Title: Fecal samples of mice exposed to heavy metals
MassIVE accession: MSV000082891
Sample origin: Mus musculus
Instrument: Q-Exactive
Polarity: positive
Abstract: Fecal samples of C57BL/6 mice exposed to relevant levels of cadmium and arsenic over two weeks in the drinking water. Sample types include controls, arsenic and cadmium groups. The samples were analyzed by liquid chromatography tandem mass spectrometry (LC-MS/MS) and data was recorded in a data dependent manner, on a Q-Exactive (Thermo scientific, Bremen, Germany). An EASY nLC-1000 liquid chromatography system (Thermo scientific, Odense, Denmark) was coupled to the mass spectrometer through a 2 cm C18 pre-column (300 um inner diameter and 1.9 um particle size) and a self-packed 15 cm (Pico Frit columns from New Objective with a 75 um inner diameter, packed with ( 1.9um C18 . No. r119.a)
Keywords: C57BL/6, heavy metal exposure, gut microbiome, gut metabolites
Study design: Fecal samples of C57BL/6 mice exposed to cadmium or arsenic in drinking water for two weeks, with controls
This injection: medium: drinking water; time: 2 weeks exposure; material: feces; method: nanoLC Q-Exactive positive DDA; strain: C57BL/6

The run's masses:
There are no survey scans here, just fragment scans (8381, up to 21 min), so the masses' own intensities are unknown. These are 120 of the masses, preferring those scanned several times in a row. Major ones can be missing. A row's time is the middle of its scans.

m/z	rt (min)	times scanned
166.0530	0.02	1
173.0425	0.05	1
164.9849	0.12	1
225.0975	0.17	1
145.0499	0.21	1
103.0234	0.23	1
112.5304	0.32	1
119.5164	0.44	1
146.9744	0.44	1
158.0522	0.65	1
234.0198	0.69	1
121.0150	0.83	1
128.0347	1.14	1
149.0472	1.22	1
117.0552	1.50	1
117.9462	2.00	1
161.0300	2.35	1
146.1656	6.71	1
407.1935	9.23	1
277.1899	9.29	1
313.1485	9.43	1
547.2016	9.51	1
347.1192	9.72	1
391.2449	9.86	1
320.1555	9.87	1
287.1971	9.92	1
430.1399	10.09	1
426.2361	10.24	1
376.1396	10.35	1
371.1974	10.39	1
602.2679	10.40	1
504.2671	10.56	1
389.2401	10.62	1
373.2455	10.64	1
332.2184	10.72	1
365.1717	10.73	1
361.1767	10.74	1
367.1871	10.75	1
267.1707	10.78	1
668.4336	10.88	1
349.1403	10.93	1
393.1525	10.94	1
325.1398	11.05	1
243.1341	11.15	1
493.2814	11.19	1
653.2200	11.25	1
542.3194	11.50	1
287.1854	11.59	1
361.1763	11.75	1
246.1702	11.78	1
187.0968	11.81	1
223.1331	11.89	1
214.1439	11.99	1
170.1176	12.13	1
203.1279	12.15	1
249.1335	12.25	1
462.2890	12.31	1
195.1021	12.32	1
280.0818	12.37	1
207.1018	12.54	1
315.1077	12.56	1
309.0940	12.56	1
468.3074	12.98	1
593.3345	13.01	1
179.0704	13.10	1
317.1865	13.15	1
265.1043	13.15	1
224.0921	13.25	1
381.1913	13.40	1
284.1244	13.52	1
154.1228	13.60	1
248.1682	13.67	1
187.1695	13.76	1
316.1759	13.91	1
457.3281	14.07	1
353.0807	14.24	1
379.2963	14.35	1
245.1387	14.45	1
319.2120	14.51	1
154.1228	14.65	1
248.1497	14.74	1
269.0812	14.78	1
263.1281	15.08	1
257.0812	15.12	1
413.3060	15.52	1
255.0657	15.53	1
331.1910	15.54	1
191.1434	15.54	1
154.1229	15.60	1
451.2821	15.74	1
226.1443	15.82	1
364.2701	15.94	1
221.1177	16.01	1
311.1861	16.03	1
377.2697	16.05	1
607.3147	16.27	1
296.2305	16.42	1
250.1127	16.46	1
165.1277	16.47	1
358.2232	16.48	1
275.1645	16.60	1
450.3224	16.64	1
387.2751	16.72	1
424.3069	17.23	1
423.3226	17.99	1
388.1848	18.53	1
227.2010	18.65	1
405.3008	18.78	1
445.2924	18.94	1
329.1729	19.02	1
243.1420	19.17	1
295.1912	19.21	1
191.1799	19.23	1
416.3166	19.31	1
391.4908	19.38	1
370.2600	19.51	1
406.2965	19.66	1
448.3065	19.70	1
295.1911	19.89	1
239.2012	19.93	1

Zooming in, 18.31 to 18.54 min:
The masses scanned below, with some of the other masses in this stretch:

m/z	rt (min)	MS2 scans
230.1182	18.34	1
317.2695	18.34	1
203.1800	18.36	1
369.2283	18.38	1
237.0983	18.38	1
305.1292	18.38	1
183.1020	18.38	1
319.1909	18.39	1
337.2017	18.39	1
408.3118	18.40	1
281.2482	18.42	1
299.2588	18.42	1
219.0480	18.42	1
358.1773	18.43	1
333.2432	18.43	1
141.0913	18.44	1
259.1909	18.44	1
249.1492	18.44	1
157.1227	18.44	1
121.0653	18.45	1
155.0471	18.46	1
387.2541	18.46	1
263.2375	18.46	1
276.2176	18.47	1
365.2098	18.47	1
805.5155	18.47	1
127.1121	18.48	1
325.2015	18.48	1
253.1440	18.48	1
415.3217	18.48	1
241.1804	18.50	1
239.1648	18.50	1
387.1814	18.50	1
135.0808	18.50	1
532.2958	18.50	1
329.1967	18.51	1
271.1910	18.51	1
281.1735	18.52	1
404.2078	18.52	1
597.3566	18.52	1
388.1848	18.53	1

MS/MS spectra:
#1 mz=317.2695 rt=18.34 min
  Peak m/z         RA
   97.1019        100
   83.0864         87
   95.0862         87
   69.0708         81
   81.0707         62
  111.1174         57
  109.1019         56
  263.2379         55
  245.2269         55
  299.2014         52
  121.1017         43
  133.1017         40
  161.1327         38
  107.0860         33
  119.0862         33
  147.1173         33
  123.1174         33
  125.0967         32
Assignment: Likely 9,10-Dihydroxystearic acid, CCCCCCCCC(O)C(O)CCCCCCCC(=O)O or a close isomer (C18H36O4, [M+H]+). (p = 0.83).
Peak formulas, by exact mass:
  263.2379 C18H31O+ (3 H2O lost)
  245.2269 C18H29+
  161.1327 C12H17+
  147.1173 C11H15+
  133.1017 C10H13+
  125.0967 C8H13O+
  123.1174 C9H15+
  121.1017 C9H13+
  119.0862 C9H11+
  111.1174 C8H15+
  109.1019 C8H13+
  107.0860 C8H11+
  97.1019 C7H13+
  95.0862 C7H11+
  83.0864 C6H11+
  81.0707 C6H9+
  69.0708 C5H9+

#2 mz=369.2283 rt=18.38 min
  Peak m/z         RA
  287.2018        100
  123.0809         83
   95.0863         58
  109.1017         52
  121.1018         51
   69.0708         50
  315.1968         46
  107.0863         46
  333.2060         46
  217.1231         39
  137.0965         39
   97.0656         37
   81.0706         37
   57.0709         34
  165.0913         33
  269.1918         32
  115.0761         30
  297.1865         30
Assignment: Best ion formula, uncertain: C20H33O6+. (p = 0.59).
Peak formulas, by exact mass:
  315.1968 C20H27O3+ (3 H2O lost)
  297.1865 C20H25O2+
  287.2018 C19H27O2+
  269.1918 C19H25O+
  165.0913 C10H13O2+
  137.0965 C9H13O+
  123.0809 C8H11O+
  121.1018 C9H13+
  115.0761 C6H11O2+
  109.1017 C8H13+
  107.0863 C8H11+
  97.0656 C6H9O+
  95.0863 C7H11+
  81.0706 C6H9+
  69.0708 C5H9+
  57.0709 C4H9+

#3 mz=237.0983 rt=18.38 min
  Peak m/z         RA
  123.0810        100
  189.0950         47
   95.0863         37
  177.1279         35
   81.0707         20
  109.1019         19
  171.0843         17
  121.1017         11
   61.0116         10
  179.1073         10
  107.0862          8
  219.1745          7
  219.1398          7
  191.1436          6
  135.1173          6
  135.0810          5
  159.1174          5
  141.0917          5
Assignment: Ion C10H21O2S2+, likely [M+H]+ of C10H20O2S2; structure open. (p = 0.77).
Peak formulas, by exact mass:
  189.0950 C9H17O2S+ (CH4S lost)
  171.0843 C9H15OS+
  141.0917 C8H13O2+
  135.1173 C10H15+
  123.0810 C8H11O+
  121.1017 C9H13+
  109.1019 C8H13+
  107.0862 C8H11+
  95.0863 C7H11+
  81.0707 C6H9+
  61.0116 C2H5S+ (C8H16O2S lost)
Structure candidates for C10H20O2S2 [M+H]+, most likely first:
  11% 6,8-bis(methylsulfanyl)octanoic acid, CSCCC(CCCCC(=O)O)SC
  4% CSC(CCCCCCC(=O)O)SC (in silico)
  85% not listed

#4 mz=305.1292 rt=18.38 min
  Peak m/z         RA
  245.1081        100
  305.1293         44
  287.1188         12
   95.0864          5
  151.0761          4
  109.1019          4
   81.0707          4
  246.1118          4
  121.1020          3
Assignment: Ion C19H17N2O2+, likely [M+H]+ of C19H16N2O2; structure open. (p = 0.99). Likely class: Indoles and derivatives.
Peak formulas, by exact mass:
  305.1293 C19H17N2O2+ precursor
  287.1188 C19H15N2O+ (H2O lost)
  245.1081 C17H13N2+ (C2H4O2 lost)
  95.0864 C7H11+
Structure candidates for C19H16N2O2 [M+H]+, most likely first:
  7% bis(1H-indol-3-yl)methyl acetate, CC(=O)OC(c1c[nH]c2ccccc12)c1c[nH]c2ccccc12
  7% O=C(O)CCc1c(-c2c[nH]c3ccccc23)[nH]c2ccccc12 (in silico)
  86% not listed

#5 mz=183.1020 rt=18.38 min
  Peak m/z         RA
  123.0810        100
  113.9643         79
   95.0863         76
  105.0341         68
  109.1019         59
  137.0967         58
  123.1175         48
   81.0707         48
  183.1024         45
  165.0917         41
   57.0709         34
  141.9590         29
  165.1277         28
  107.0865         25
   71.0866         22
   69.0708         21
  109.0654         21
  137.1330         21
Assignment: Ion C10H15O3+, likely [M+H]+ of C10H14O3; structure open. (p = 0.72).
Peak formulas, by exact mass:
  183.1024 C10H15O3+ precursor
  165.0917 C10H13O2+ (H2O lost)
  137.0967 C9H13O+ (CH2O2 lost)
  123.0810 C8H11O+ (C2H4O2 lost)
  109.1019 C8H13+ (C2H2O3 lost)
  109.0654 C7H9O+ (C3H6O2 lost)
  107.0865 C8H11+ (C2H4O3 lost)
  105.0341 C7H5O+
  95.0863 C7H11+ (C3H4O3 lost)
  81.0707 C6H9+ (C4H6O3 lost)
  71.0866 C5H11+ (C5H4O3 lost)
  69.0708 C5H9+ (C5H6O3 lost)
  57.0709 C4H9+ (C6H6O3 lost)

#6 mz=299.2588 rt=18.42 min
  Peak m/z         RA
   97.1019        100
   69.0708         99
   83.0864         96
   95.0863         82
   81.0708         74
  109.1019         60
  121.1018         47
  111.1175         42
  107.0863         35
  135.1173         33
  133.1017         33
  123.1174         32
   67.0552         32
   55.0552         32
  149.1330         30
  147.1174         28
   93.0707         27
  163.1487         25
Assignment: Appears at about the same time as scan 1, and the two masses fit one molecule, C18H36O4, as [M+H]+ there and [M+H-H2O]+ here. So this ion is probably C18H35O3+.
Peak formulas, by exact mass:
  163.1487 C12H19+
  149.1330 C11H17+
  147.1174 C11H15+
  135.1173 C10H15+
  133.1017 C10H13+
  123.1174 C9H15+ (C9H20O3 lost)
  121.1018 C9H13+
  111.1175 C8H15+ (C10H20O3 lost)
  109.1019 C8H13+ (C10H22O3 lost)
  107.0863 C8H11+
  97.1019 C7H13+
  95.0863 C7H11+
  93.0707 C7H9+
  83.0864 C6H11+
  81.0708 C6H9+
  69.0708 C5H9+
  67.0552 C5H7+
  55.0552 C4H7+

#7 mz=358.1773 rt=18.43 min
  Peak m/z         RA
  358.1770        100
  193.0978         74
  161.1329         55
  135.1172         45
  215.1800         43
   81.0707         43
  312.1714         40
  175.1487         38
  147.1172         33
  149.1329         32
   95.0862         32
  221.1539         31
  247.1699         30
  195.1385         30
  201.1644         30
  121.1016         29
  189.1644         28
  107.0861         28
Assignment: Formula only (level 4): C19H23N3O4, [M+H]+.
Peak formulas, by exact mass:
  358.1770 C19H24N3O4+ precursor
  312.1714 C18H22N3O2+ (CH2O2 lost)
  247.1699 C16H23O2+ (C3HN3O2 lost)
  221.1539 C14H21O2+ (C5H3N3O2 lost)
  215.1800 C16H23+ (C3HN3O4 lost)
  201.1644 C15H21+ (C4H3N3O4 lost)
  195.1385 C12H19O2+ (C7H5N3O2 lost)
  193.0978 C10H13N2O2+ (C9H11NO2 lost)
  189.1644 C14H21+ (C5H3N3O4 lost)
  175.1487 C13H19+ (C6H5N3O4 lost)
  161.1329 C12H17+ (C7H7N3O4 lost)
  149.1329 C11H17+
  147.1172 C11H15+
  135.1172 C10H15+
  121.1016 C9H13+
  107.0861 C8H11+
  95.0862 C7H11+
  81.0707 C6H9+

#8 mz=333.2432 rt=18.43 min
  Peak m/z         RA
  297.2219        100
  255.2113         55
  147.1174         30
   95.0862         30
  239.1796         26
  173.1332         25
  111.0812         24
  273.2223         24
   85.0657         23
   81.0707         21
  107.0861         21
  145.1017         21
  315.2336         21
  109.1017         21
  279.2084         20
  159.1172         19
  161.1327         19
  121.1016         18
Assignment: Ion C21H33O3+, likely [M+H]+ of C21H32O3; structure open. (p = 0.93).
Peak formulas, by exact mass:
  315.2336 C21H31O2+ (H2O lost)
  297.2219 C21H29O+ (2 H2O lost)
  273.2223 C19H29O+ (C2H4O2 lost)
  255.2113 C19H27+ (C2H6O3 lost)
  173.1332 C13H17+ (C8H16O3 lost)
  161.1327 C12H17+ (C9H16O3 lost)
  159.1172 C12H15+ (C9H18O3 lost)
  147.1174 C11H15+ (C10H18O3 lost)
  145.1017 C11H13+ (C10H20O3 lost)
  121.1016 C9H13+
  111.0812 C7H11O+
  109.1017 C8H13+
  107.0861 C8H11+
  95.0862 C7H11+
  85.0657 C5H9O+
  81.0707 C6H9+

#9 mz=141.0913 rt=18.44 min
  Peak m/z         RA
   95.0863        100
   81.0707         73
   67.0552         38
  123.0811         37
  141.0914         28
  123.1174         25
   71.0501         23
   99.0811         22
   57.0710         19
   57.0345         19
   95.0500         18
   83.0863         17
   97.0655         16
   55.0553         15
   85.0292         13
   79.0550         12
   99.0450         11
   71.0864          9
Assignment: Ion C8H13O2+, likely [M+H]+ of C8H12O2; structure open. (p = 0.82).
Peak formulas, by exact mass:
  141.0914 C8H13O2+ precursor
  123.0811 C8H11O+ (H2O lost)
  99.0811 C6H11O+ (C2H2O lost)
  99.0450 C5H7O2+ (C3H6 lost)
  97.0655 C6H9O+ (C2H4O lost)
  95.0863 C7H11+ (CH2O2 lost)
  95.0500 C6H7O+ (C2H6O lost)
  85.0292 C4H5O2+ (C4H8 lost)
  83.0863 C6H11+ (C2H2O2 lost)
  81.0707 C6H9+ (C2H4O2 lost)
  79.0550 C6H7+ (C2H6O2 lost)
  71.0864 C5H11+ (C3H2O2 lost)
  71.0501 C4H7O+ (C4H6O lost)
  67.0552 C5H7+ (C3H6O2 lost)
  57.0710 C4H9+ (C4H4O2 lost)
  57.0345 C3H5O+ (C5H8O lost)
  55.0553 C4H7+ (C4H6O2 lost)

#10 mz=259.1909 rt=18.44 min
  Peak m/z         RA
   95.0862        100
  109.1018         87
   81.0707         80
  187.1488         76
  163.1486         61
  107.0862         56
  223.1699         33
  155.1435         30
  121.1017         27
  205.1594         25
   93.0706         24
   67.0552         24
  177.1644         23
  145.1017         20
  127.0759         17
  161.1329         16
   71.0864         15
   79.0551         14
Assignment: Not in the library, but it fragments like 8-hydroxy-8-(3-octyloxiran-2-yl)octanoic acid (CCCCCCCCC1OC1C(O)CCCCCCC(=O)O) offset by -56.0626 = -C4H8. That gives C14H26O4 ([M+H]+). Treat the relationship as a lead only.
Peak formulas, by exact mass:
  223.1699 C14H23O2+ (2 H2O lost)
  205.1594 C14H21O+ (3 H2O lost)
  187.1488 C14H19+
  177.1644 C13H21+
  161.1329 C12H17+
  155.1435 C10H19O+ (C4H8O3 lost)
  121.1017 C9H13+
  109.1018 C8H13+ (C6H14O4 lost)
  107.0862 C8H11+
  95.0862 C7H11+ (C7H16O4 lost)
  93.0706 C7H9+
  81.0707 C6H9+ (C8H18O4 lost)
  79.0551 C6H7+
  67.0552 C5H7+ (C9H20O4 lost)

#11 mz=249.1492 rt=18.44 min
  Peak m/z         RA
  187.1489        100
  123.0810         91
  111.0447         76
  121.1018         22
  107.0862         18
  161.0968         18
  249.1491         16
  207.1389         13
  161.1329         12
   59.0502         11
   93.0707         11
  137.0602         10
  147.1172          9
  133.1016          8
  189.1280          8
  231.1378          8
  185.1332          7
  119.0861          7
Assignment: The ion is C15H21O3+. (p = 1.00).
Peak formulas, by exact mass:
  249.1491 C15H21O3+ precursor
  207.1389 C13H19O2+ (C2H2O lost)
  189.1280 C13H17O+ (C2H4O2 lost)
  187.1489 C14H19+ (CH2O3 lost)
  185.1332 C14H17+ (CH2O2 + H2O lost)
  161.1329 C12H17+ (C3H4O3 lost)
  161.0968 C11H13O+ (C4H8O2 lost)
  147.1172 C11H15+ (C4H6O3 lost)
  137.0602 C8H9O2+ (C7H12O lost)
  133.1016 C10H13+ (C5H8O3 lost)
  123.0810 C8H11O+ (C7H10O2 lost)
  121.1018 C9H13+ (C6H8O3 lost)
  119.0861 C9H11+ (C6H10O3 lost)
  111.0447 C6H7O2+ (C9H14O lost)
  107.0862 C8H11+ (C7H10O3 lost)
  93.0707 C7H9+ (C8H12O3 lost)
  59.0502 C3H7O+ (C12H14O2 lost)

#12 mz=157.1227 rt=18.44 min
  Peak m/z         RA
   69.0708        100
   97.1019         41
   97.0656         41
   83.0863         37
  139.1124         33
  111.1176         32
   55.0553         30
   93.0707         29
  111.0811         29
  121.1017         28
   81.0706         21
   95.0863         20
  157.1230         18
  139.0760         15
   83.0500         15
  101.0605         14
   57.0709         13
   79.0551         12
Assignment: Ion C9H17O2+, likely [M+H]+ of C9H16O2; structure open. (p = 0.95). Likely class: Lactones.
Peak formulas, by exact mass:
  157.1230 C9H17O2+ precursor
  139.1124 C9H15O+ (H2O lost)
  121.1017 C9H13+ (2 H2O lost)
  111.1176 C8H15+ (CH2O2 lost)
  111.0811 C7H11O+ (C2H6O lost)
  101.0605 C5H9O2+ (C4H8 lost)
  97.1019 C7H13+ (C2H4O2 lost)
  97.0656 C6H9O+ (C3H8O lost)
  95.0863 C7H11+ (C2H6O2 lost)
  93.0707 C7H9+
  83.0863 C6H11+ (C3H6O2 lost)
  83.0500 C5H7O+ (C4H10O lost)
  81.0706 C6H9+ (C3H8O2 lost)
  79.0551 C6H7+
  69.0708 C5H9+ (C4H8O2 lost)
  57.0709 C4H9+ (C5H8O2 lost)
  55.0553 C4H7+ (C5H10O2 lost)
Structure candidates for C9H16O2 [M+H]+, most likely first:
  4% Hept-trans-2-en-1-yl acetate, CCCCC=CCOC(C)=O
  4% hex-2-en-1-yl propanoate, CCCC=CCOC(=O)CC
  4% Delta-nonalactone, CCCCC1CCCC(=O)O1
  3% Allyl hexanoate, C=CCOC(=O)CCCCC
  85% not listed

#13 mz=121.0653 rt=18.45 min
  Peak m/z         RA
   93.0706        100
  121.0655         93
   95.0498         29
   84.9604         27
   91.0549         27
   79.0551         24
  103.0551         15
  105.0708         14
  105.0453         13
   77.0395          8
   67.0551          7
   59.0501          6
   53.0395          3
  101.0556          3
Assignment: The ion is C8H9O+. (p = 1.00).
Peak formulas, by exact mass:
  121.0655 C8H9O+ precursor
  103.0551 C8H7+ (H2O lost)
  95.0498 C6H7O+ (C2H2 lost)
  93.0706 C7H9+ (CO lost)
  91.0549 C7H7+ (CH2O lost)
  79.0551 C6H7+ (C2H2O lost)
  77.0395 C6H5+ (C2H4O lost)
  67.0551 C5H7+ (C3H2O lost)

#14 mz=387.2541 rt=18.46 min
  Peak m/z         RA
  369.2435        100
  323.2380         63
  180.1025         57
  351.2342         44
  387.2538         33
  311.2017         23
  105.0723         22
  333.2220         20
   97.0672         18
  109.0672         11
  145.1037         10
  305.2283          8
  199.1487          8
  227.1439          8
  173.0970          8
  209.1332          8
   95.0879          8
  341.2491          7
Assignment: Ion C24H35O4+, likely [M+H]+ of C24H34O4; structure open. (p = 0.92). Likely class: Steroids and steroid derivatives.
Peak formulas, by exact mass:
  387.2538 C24H35O4+ precursor
  369.2435 C24H33O3+ (H2O lost)
  351.2342 C24H31O2+ (2 H2O lost)
  341.2491 C23H33O2+ (CH2O2 lost)
  333.2220 C24H29O+ (3 H2O lost)
  323.2380 C23H31O+ (CH2O2 + H2O lost)
  311.2017 C21H27O2+ (C3H8O2 lost)
  305.2283 C23H29+
  227.1439 C16H19O+ (C8H16O3 lost)
  209.1332 C16H17+ (C8H18O4 lost)
  199.1487 C15H19+ (C9H16O4 lost)
  173.0970 C12H13O+
Structure candidates for C24H34O4 [M+H]+, most likely first:
  29% 3,12-Dioxochol-4-en-24-oic Acid, CC(CCC(=O)O)C1CCC2C3CCC4=CC(=O)CCC4(C)C3CC(=O)C12C
  3% CC12CCC(=O)C=C1CCC1C2CCC2(C)C1C1CCC1C2(O)CCC(=O)O
  68% not listed

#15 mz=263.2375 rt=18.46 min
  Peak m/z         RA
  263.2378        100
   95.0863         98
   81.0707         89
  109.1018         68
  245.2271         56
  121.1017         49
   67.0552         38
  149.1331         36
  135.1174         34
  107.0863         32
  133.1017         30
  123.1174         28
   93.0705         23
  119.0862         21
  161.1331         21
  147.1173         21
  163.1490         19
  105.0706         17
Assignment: The ion is C18H31O+. (p = 1.00). Likely class: Fatty Acyls.
Peak formulas, by exact mass:
  263.2378 C18H31O+ precursor
  245.2271 C18H29+ (H2O lost)
  163.1490 C12H19+ (C6H12O lost)
  161.1331 C12H17+ (C6H14O lost)
  149.1331 C11H17+ (C7H14O lost)
  147.1173 C11H15+ (C7H16O lost)
  135.1174 C10H15+ (C8H16O lost)
  133.1017 C10H13+ (C8H18O lost)
  123.1174 C9H15+ (C9H16O lost)
  121.1017 C9H13+ (C9H18O lost)
  119.0862 C9H11+ (C9H20O lost)
  109.1018 C8H13+ (C10H18O lost)
  107.0863 C8H11+ (C10H20O lost)
  105.0706 C8H9+ (C10H22O lost)
  95.0863 C7H11+ (C11H20O lost)
  93.0705 C7H9+ (C11H22O lost)
  81.0707 C6H9+ (C12H22O lost)
  67.0552 C5H7+ (C13H24O lost)

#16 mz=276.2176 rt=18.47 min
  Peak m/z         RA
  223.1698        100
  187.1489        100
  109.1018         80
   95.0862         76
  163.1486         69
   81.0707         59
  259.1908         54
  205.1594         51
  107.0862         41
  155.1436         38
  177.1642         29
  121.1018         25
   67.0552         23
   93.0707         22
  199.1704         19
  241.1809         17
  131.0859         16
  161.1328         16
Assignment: Ion C14H30NO4+, likely [M+NH4]+ of C14H26O4; structure open. (p = 0.98).
Peak formulas, by exact mass:
  259.1908 C14H27O4+ (NH3 lost)
  241.1809 C14H25O3+ (H2O + NH3 lost)
  223.1698 C14H23O2+ (2 H2O + NH3 lost)
  205.1594 C14H21O+
  199.1704 C12H23O2+ (C2H7NO2 lost)
  187.1489 C14H19+
  177.1642 C13H21+
  163.1486 C12H19+
  161.1328 C12H17+
  155.1436 C10H19O+ (C4H11NO3 lost)
  131.0859 C10H11+
  121.1018 C9H13+
  109.1018 C8H13+
  107.0862 C8H11+
  95.0862 C7H11+
  93.0707 C7H9+
  81.0707 C6H9+
  67.0552 C5H7+
Structure candidates for C14H26O4 [M+NH4]+, most likely first:
  4% Tetradecanedioic acid, O=C(O)CCCCCCCCCCCCC(=O)O
  4% 12-acetyloxydodecanoic acid, CC(=O)OCCCCCCCCCCCC(=O)O
  3% 11-acetyloxydodecanoic acid, CC(=O)OC(C)CCCCCCCCCC(=O)O
  3% 4-hydroxy-6-[(6R)-6-hydroxynonyl]oxan-2-one, CCCC(O)CCCCCC1CC(O)CC(=O)O1
  86% not listed

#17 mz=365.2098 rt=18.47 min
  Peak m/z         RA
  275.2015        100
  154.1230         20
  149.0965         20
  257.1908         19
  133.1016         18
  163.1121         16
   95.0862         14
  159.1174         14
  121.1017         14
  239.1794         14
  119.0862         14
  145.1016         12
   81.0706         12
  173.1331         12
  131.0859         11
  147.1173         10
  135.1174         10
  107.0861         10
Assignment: Small ions: 173.1331 C13H17+, 159.1174 C12H15+, 147.1173 C11H15+, 145.1016 C11H13+, 135.1174 C10H15+, 133.1016 C10H13+, 131.0859 C10H11+, 121.1017 C9H13+, 119.0862 C9H11+, 107.0861 C8H11+, 95.0862 C7H11+, 81.0706 C6H9+. No formula scored well. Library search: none.

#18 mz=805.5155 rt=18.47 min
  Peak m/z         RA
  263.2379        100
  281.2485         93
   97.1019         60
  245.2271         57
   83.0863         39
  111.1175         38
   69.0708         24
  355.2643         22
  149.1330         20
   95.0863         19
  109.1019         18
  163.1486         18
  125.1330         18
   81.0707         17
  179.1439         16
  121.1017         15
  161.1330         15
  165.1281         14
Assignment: Small ions: 165.1281 C11H17O+, 163.1486 C12H19+, 161.1330 C12H17+, 149.1330 C11H17+, 125.1330 C9H17+, 121.1017 C9H13+, 111.1175 C8H15+, 109.1019 C8H13+, 97.1019 C7H13+, 95.0863 C7H11+, 83.0863 C6H11+, 81.0707 C6H9+, 69.0708 C5H9+. No formula scored well. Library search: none.

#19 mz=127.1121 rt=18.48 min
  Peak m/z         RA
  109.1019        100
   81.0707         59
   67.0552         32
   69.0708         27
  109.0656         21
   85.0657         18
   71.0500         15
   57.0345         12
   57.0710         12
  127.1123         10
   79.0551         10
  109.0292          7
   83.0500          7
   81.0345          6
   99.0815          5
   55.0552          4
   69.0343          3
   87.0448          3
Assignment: The ion is C8H15O+. (p = 1.00).
Peak formulas, by exact mass:
  127.1123 C8H15O+ precursor
  109.1019 C8H13+ (H2O lost)
  99.0815 C6H11O+ (C2H4 lost)
  85.0657 C5H9O+ (C3H6 lost)
  83.0500 C5H7O+ (C3H8 lost)
  81.0707 C6H9+ (C2H6O lost)
  79.0551 C6H7+
  71.0500 C4H7O+ (C4H8 lost)
  69.0708 C5H9+ (C3H6O lost)
  67.0552 C5H7+ (C3H8O lost)
  57.0710 C4H9+ (C4H6O lost)
  57.0345 C3H5O+ (C5H10 lost)

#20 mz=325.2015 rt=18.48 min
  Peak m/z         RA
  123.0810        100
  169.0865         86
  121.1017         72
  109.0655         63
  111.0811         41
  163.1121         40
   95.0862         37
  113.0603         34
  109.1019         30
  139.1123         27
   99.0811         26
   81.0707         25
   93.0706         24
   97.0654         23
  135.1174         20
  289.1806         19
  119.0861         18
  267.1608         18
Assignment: The ion is C18H29O5+. (p = 0.99).
Peak formulas, by exact mass:
  289.1806 C18H25O3+ (2 H2O lost)
  267.1608 C15H23O4+ (C3H6O lost)
  169.0865 C9H13O3+ (C9H16O2 lost)
  163.1121 C11H15O+ (C7H14O4 lost)
  139.1123 C9H15O+ (C9H14O4 lost)
  135.1174 C10H15+ (C8H14O5 lost)
  123.0810 C8H11O+
  121.1017 C9H13+
  119.0861 C9H11+
  113.0603 C6H9O2+
  111.0811 C7H11O+
  109.1019 C8H13+
  109.0655 C7H9O+
  99.0811 C6H11O+
  97.0654 C6H9O+
  95.0862 C7H11+
  93.0706 C7H9+
  81.0707 C6H9+

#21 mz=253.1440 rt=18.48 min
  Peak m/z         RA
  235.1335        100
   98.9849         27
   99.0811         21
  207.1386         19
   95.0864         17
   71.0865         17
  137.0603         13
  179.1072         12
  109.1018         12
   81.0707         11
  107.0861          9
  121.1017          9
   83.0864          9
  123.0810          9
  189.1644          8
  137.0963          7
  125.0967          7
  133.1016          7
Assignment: Ion C14H21O4+, likely [M+H]+ of C14H20O4; structure open. (p = 0.90).
Peak formulas, by exact mass:
  235.1335 C14H19O3+ (H2O lost)
  207.1386 C13H19O2+ (CH2O2 lost)
  179.1072 C11H15O2+ (C3H6O2 lost)
  137.0963 C9H13O+ (C5H8O3 lost)
  137.0603 C8H9O2+ (C6H12O2 lost)
  133.1016 C10H13+ (C4H8O4 lost)
  125.0967 C8H13O+ (C6H8O3 lost)
  123.0810 C8H11O+ (C6H10O3 lost)
  121.1017 C9H13+ (C5H8O4 lost)
  109.1018 C8H13+ (C6H8O4 lost)
  107.0861 C8H11+ (C6H10O4 lost)
  99.0811 C6H11O+ (C8H10O3 lost)
  95.0864 C7H11+ (C7H10O4 lost)
  83.0864 C6H11+ (C8H10O4 lost)
  81.0707 C6H9+ (C8H12O4 lost)
  71.0865 C5H11+ (C9H10O4 lost)

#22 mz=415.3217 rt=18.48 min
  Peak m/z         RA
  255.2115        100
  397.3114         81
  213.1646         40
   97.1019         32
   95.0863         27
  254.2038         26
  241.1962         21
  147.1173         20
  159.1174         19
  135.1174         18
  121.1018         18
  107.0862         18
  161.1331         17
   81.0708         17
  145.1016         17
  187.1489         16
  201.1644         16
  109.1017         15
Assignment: The ion is C27H43O3+. (p = 1.00). Likely class: Steroids and steroid derivatives.
Peak formulas, by exact mass:
  397.3114 C27H41O2+ (H2O lost)
  255.2115 C19H27+ (C8H16O3 lost)
  254.2038 C19H26+•
  241.1962 C18H25+ (C9H18O3 lost)
  213.1646 C16H21+
  201.1644 C15H21+
  187.1489 C14H19+
  161.1331 C12H17+
  159.1174 C12H15+
  147.1173 C11H15+
  145.1016 C11H13+
  135.1174 C10H15+
  121.1018 C9H13+
  109.1017 C8H13+
  107.0862 C8H11+
  97.1019 C7H13+
  95.0863 C7H11+
  81.0708 C6H9+

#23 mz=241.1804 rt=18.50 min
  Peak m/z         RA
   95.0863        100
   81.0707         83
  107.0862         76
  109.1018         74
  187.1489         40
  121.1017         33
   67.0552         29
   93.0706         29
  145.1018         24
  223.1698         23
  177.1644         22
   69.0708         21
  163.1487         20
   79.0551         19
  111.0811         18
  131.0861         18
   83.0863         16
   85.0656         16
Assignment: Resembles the [M+H-H2O]+ spectrum of 8-hydroxy-8-(3-octyloxiran-2-yl)octanoic acid (CCCCCCCCC1OC1C(O)CCCCCCC(=O)O, m/z 297.2424); the precursor differs by -C4H8. That gives C14H25O3+. The scaffold is a hypothesis.
Peak formulas, by exact mass:
  223.1698 C14H23O2+ (H2O lost)
  187.1489 C14H19+ (3 H2O lost)
  177.1644 C13H21+ (CH2O2 + H2O lost)
  131.0861 C10H11+
  121.1017 C9H13+ (C5H12O3 lost)
  111.0811 C7H11O+ (C7H14O2 lost)
  109.1018 C8H13+ (C6H12O3 lost)
  107.0862 C8H11+ (C6H14O3 lost)
  95.0863 C7H11+ (C7H14O3 lost)
  93.0706 C7H9+ (C7H16O3 lost)
  85.0656 C5H9O+ (C9H16O2 lost)
  83.0863 C6H11+ (C8H14O3 lost)
  81.0707 C6H9+ (C8H16O3 lost)
  79.0551 C6H7+ (C8H18O3 lost)
  69.0708 C5H9+ (C9H16O3 lost)
  67.0552 C5H7+ (C9H18O3 lost)

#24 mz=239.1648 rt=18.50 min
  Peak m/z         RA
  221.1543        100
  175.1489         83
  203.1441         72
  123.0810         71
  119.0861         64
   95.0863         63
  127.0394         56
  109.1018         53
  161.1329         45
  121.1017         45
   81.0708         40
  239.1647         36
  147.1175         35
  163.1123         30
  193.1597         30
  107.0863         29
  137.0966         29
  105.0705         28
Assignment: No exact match. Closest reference: 5-hydroxyculmorin, CC1(C)C(O)CCC2(C)C3C(O)CC2(C)C(O)C31 ([M+H-H2O]+ 237.1849), shifted by +1.9793 (+O -CH2). Ion formula C14H23O3+. The link is tentative.
Peak formulas, by exact mass:
  239.1647 C14H23O3+ precursor
  221.1543 C14H21O2+ (H2O lost)
  203.1441 C14H19O+ (2 H2O lost)
  193.1597 C13H21O+ (CH2O2 lost)
  175.1489 C13H19+ (CH2O2 + H2O lost)
  163.1123 C11H15O+ (C3H8O2 lost)
  161.1329 C12H17+ (C2H6O3 lost)
  147.1175 C11H15+ (C3H8O3 lost)
  137.0966 C9H13O+ (C5H10O2 lost)
  123.0810 C8H11O+ (C6H12O2 lost)
  121.1017 C9H13+ (C5H10O3 lost)
  119.0861 C9H11+ (C5H12O3 lost)
  109.1018 C8H13+ (C6H10O3 lost)
  107.0863 C8H11+ (C6H12O3 lost)
  105.0705 C8H9+ (C6H14O3 lost)
  95.0863 C7H11+ (C7H12O3 lost)
  81.0708 C6H9+ (C8H14O3 lost)

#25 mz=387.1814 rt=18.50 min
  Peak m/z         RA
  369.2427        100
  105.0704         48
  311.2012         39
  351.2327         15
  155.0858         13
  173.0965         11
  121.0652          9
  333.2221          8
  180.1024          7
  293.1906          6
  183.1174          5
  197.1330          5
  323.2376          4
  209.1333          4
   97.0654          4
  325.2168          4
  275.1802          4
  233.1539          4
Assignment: Ion C22H27O6+, likely [M+H]+ of C22H26O6; structure open.

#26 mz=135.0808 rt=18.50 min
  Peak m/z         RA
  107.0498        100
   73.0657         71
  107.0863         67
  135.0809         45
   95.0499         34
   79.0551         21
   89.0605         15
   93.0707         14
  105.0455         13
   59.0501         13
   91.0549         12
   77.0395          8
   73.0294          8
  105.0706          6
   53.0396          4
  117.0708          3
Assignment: The ion is C9H11O+. (p = 1.00).
Peak formulas, by exact mass:
  135.0809 C9H11O+ precursor
  107.0863 C8H11+ (CO lost)
  107.0498 C7H7O+ (C2H4 lost)
  105.0706 C8H9+ (CH2O lost)
  95.0499 C6H7O+ (C3H4 lost)
  93.0707 C7H9+ (C2H2O lost)
  91.0549 C7H7+ (C2H4O lost)
  79.0551 C6H7+ (C3H4O lost)
  77.0395 C6H5+ (C3H6O lost)
  59.0501 C3H7O+ (C6H4 lost)

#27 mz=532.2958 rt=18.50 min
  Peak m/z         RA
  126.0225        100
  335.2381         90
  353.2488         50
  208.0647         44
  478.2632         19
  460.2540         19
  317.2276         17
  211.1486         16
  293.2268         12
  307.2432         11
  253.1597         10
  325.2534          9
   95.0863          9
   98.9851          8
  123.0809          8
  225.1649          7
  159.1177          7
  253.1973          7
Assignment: Ion C26H46NO8S+, likely [M+H]+ of C26H45NO8S; structure open. (p = 0.96). Likely class: Steroids and steroid derivatives.
Peak formulas, by exact mass:
  478.2632 C26H40NO5S+ (3 H2O lost)
  460.2540 C26H38NO4S+
  353.2488 C24H33O2+
  335.2381 C24H31O+
  325.2534 C23H33O+
  317.2276 C24H29+
  307.2432 C23H31+
  253.1973 C19H25+
  253.1597 C18H21O+
  225.1649 C17H21+
  211.1486 C16H19+
  208.0647 C7H14NO4S+
  159.1177 C12H15+
  126.0225 C2H8NO3S+
  123.0809 C8H11O+
  95.0863 C7H11+
Structure candidates for C26H45NO8S [M+H]+, most likely first:
  4% CC(CCC(=O)NCCS(=O)(=O)O)C1CCC2(O)C3C(O)CC4CC(O)CC(O)C4(C)C3CCC12C
  3% CC(CCC(=O)NCCS(=O)(=O)O)C1CCC2C3C(O)C(O)C4CC(O)CCC4(C)C3CC(O)C12C (in silico)
  3% CC(CCC(=O)NCCS(=O)(=O)O)C1C(O)CC2C3C(O)C(O)C4CC(O)CCC4(C)C3CCC21C (in silico)
  90% not listed

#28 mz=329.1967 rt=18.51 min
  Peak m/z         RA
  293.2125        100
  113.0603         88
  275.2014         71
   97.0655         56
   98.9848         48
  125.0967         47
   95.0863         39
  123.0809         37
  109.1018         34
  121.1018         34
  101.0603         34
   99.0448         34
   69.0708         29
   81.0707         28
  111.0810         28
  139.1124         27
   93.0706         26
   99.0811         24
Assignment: Best ion formula, uncertain: C17H29O6+. This spectrum alone may not be enough to confirm it. (p = 0.65).
Peak formulas, by exact mass:
  139.1124 C9H15O+ (C8H14O5 lost)
  125.0967 C8H13O+
  123.0809 C8H11O+
  121.1018 C9H13+
  113.0603 C6H9O2+
  111.0810 C7H11O+
  109.1018 C8H13+
  101.0603 C5H9O2+
  99.0811 C6H11O+
  99.0448 C5H7O2+
  97.0655 C6H9O+
  95.0863 C7H11+
  93.0706 C7H9+
  81.0707 C6H9+
  69.0708 C5H9+

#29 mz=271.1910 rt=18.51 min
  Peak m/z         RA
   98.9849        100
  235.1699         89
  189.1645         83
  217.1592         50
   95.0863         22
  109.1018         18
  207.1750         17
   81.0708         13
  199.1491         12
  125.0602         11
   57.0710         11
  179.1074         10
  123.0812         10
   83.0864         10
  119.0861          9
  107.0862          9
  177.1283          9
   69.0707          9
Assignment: The ion is C15H27O4+. (p = 1.00).
Peak formulas, by exact mass:
  235.1699 C15H23O2+ (2 H2O lost)
  217.1592 C15H21O+ (3 H2O lost)
  207.1750 C14H23O+ (CH2O2 + H2O lost)
  199.1491 C15H19+
  189.1645 C14H21+
  177.1283 C12H17O+
  125.0602 C7H9O2+ (C8H18O2 lost)
  123.0812 C8H11O+ (C7H16O3 lost)
  119.0861 C9H11+
  109.1018 C8H13+ (C7H14O4 lost)
  107.0862 C8H11+ (C7H16O4 lost)
  95.0863 C7H11+ (C8H16O4 lost)
  83.0864 C6H11+ (C9H16O4 lost)
  81.0708 C6H9+ (C9H18O4 lost)
  69.0707 C5H9+
  57.0710 C4H9+

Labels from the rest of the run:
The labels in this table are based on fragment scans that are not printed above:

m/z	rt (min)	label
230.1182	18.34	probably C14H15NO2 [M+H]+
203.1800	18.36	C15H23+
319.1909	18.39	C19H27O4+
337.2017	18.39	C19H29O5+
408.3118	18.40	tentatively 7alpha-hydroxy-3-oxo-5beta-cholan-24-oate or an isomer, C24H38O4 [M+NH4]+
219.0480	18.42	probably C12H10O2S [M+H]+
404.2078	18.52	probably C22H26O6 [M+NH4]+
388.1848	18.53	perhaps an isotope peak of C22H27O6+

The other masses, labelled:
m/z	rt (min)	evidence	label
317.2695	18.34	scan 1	likely 9,10-Dihydroxystearic acid or an isomer, C18H36O4 [M+H]+
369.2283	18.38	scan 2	tentatively C20H33O6+
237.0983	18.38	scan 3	probably C10H20O2S2 [M+H]+
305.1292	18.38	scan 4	probably C19H16N2O2 [M+H]+
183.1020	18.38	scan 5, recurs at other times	probably C10H14O3 [M+H]+ (perhaps background, or a peak's tail)
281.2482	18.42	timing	probably [M+H-2H2O]+ of the molecule that gives 317.2695 (likely 9,10-Dihydroxystearic acid or an isomer)
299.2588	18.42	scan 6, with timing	probably [M+H-H2O]+ of the molecule that gives 317.2695 (likely 9,10-Dihydroxystearic acid or an isomer)
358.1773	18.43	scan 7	probably C19H23N3O4 [M+H]+
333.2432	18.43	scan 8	probably C21H32O3 [M+H]+
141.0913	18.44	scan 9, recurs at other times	probably C8H12O2 [M+H]+ (perhaps background, or a peak's tail)
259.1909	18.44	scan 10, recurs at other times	probably C14H26O4 [M+H]+ (perhaps background, or a peak's tail)
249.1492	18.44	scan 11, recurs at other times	C15H21O3+ (perhaps background, or a peak's tail)
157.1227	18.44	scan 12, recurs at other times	probably C9H16O2 [M+H]+ (perhaps background, or a peak's tail)
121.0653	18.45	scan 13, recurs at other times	C8H9O+ (perhaps background, or a peak's tail)
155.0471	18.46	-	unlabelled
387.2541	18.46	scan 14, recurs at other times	probably C24H34O4 [M+H]+ (perhaps background, or a peak's tail)
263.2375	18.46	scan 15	C18H31O+
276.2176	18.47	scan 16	probably C14H26O4 [M+NH4]+
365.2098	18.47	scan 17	unlabelled
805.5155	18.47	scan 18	unlabelled
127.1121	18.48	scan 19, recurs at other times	C8H15O+ (perhaps background, or a peak's tail)
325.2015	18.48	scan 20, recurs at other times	C18H29O5+ (perhaps background, or a peak's tail)
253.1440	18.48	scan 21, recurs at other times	probably C14H20O4 [M+H]+ (perhaps background, or a peak's tail)
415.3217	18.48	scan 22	C27H43O3+
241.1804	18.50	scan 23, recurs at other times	C14H25O3+ (perhaps background, or a peak's tail)
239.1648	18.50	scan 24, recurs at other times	C14H23O3+ (perhaps background, or a peak's tail)
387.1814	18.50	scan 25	probably C22H26O6 [M+H]+
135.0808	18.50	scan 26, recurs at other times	C9H11O+ (perhaps background, or a peak's tail)
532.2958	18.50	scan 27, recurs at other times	probably C26H45NO8S [M+H]+ (perhaps background, or a peak's tail)
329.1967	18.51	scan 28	tentatively C17H29O6+
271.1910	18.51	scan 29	C15H27O4+
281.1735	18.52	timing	probably [M+Na]+ of the molecule that gives 276.2176 (C14H26O4)
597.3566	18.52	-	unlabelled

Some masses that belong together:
- At 18.34 min, 3 masses probably come from one molecule, likely 9,10-Dihydroxystearic acid or an isomer (C18H36O4): 317.2695 [M+H]+, 299.2588 [M+H-H2O]+ and 281.2482 [M+H-2H2O]+.
- At 18.47 min, 2 masses probably come from one molecule, C14H26O4: 276.2176 [M+NH4]+ and 281.1735 [M+Na]+.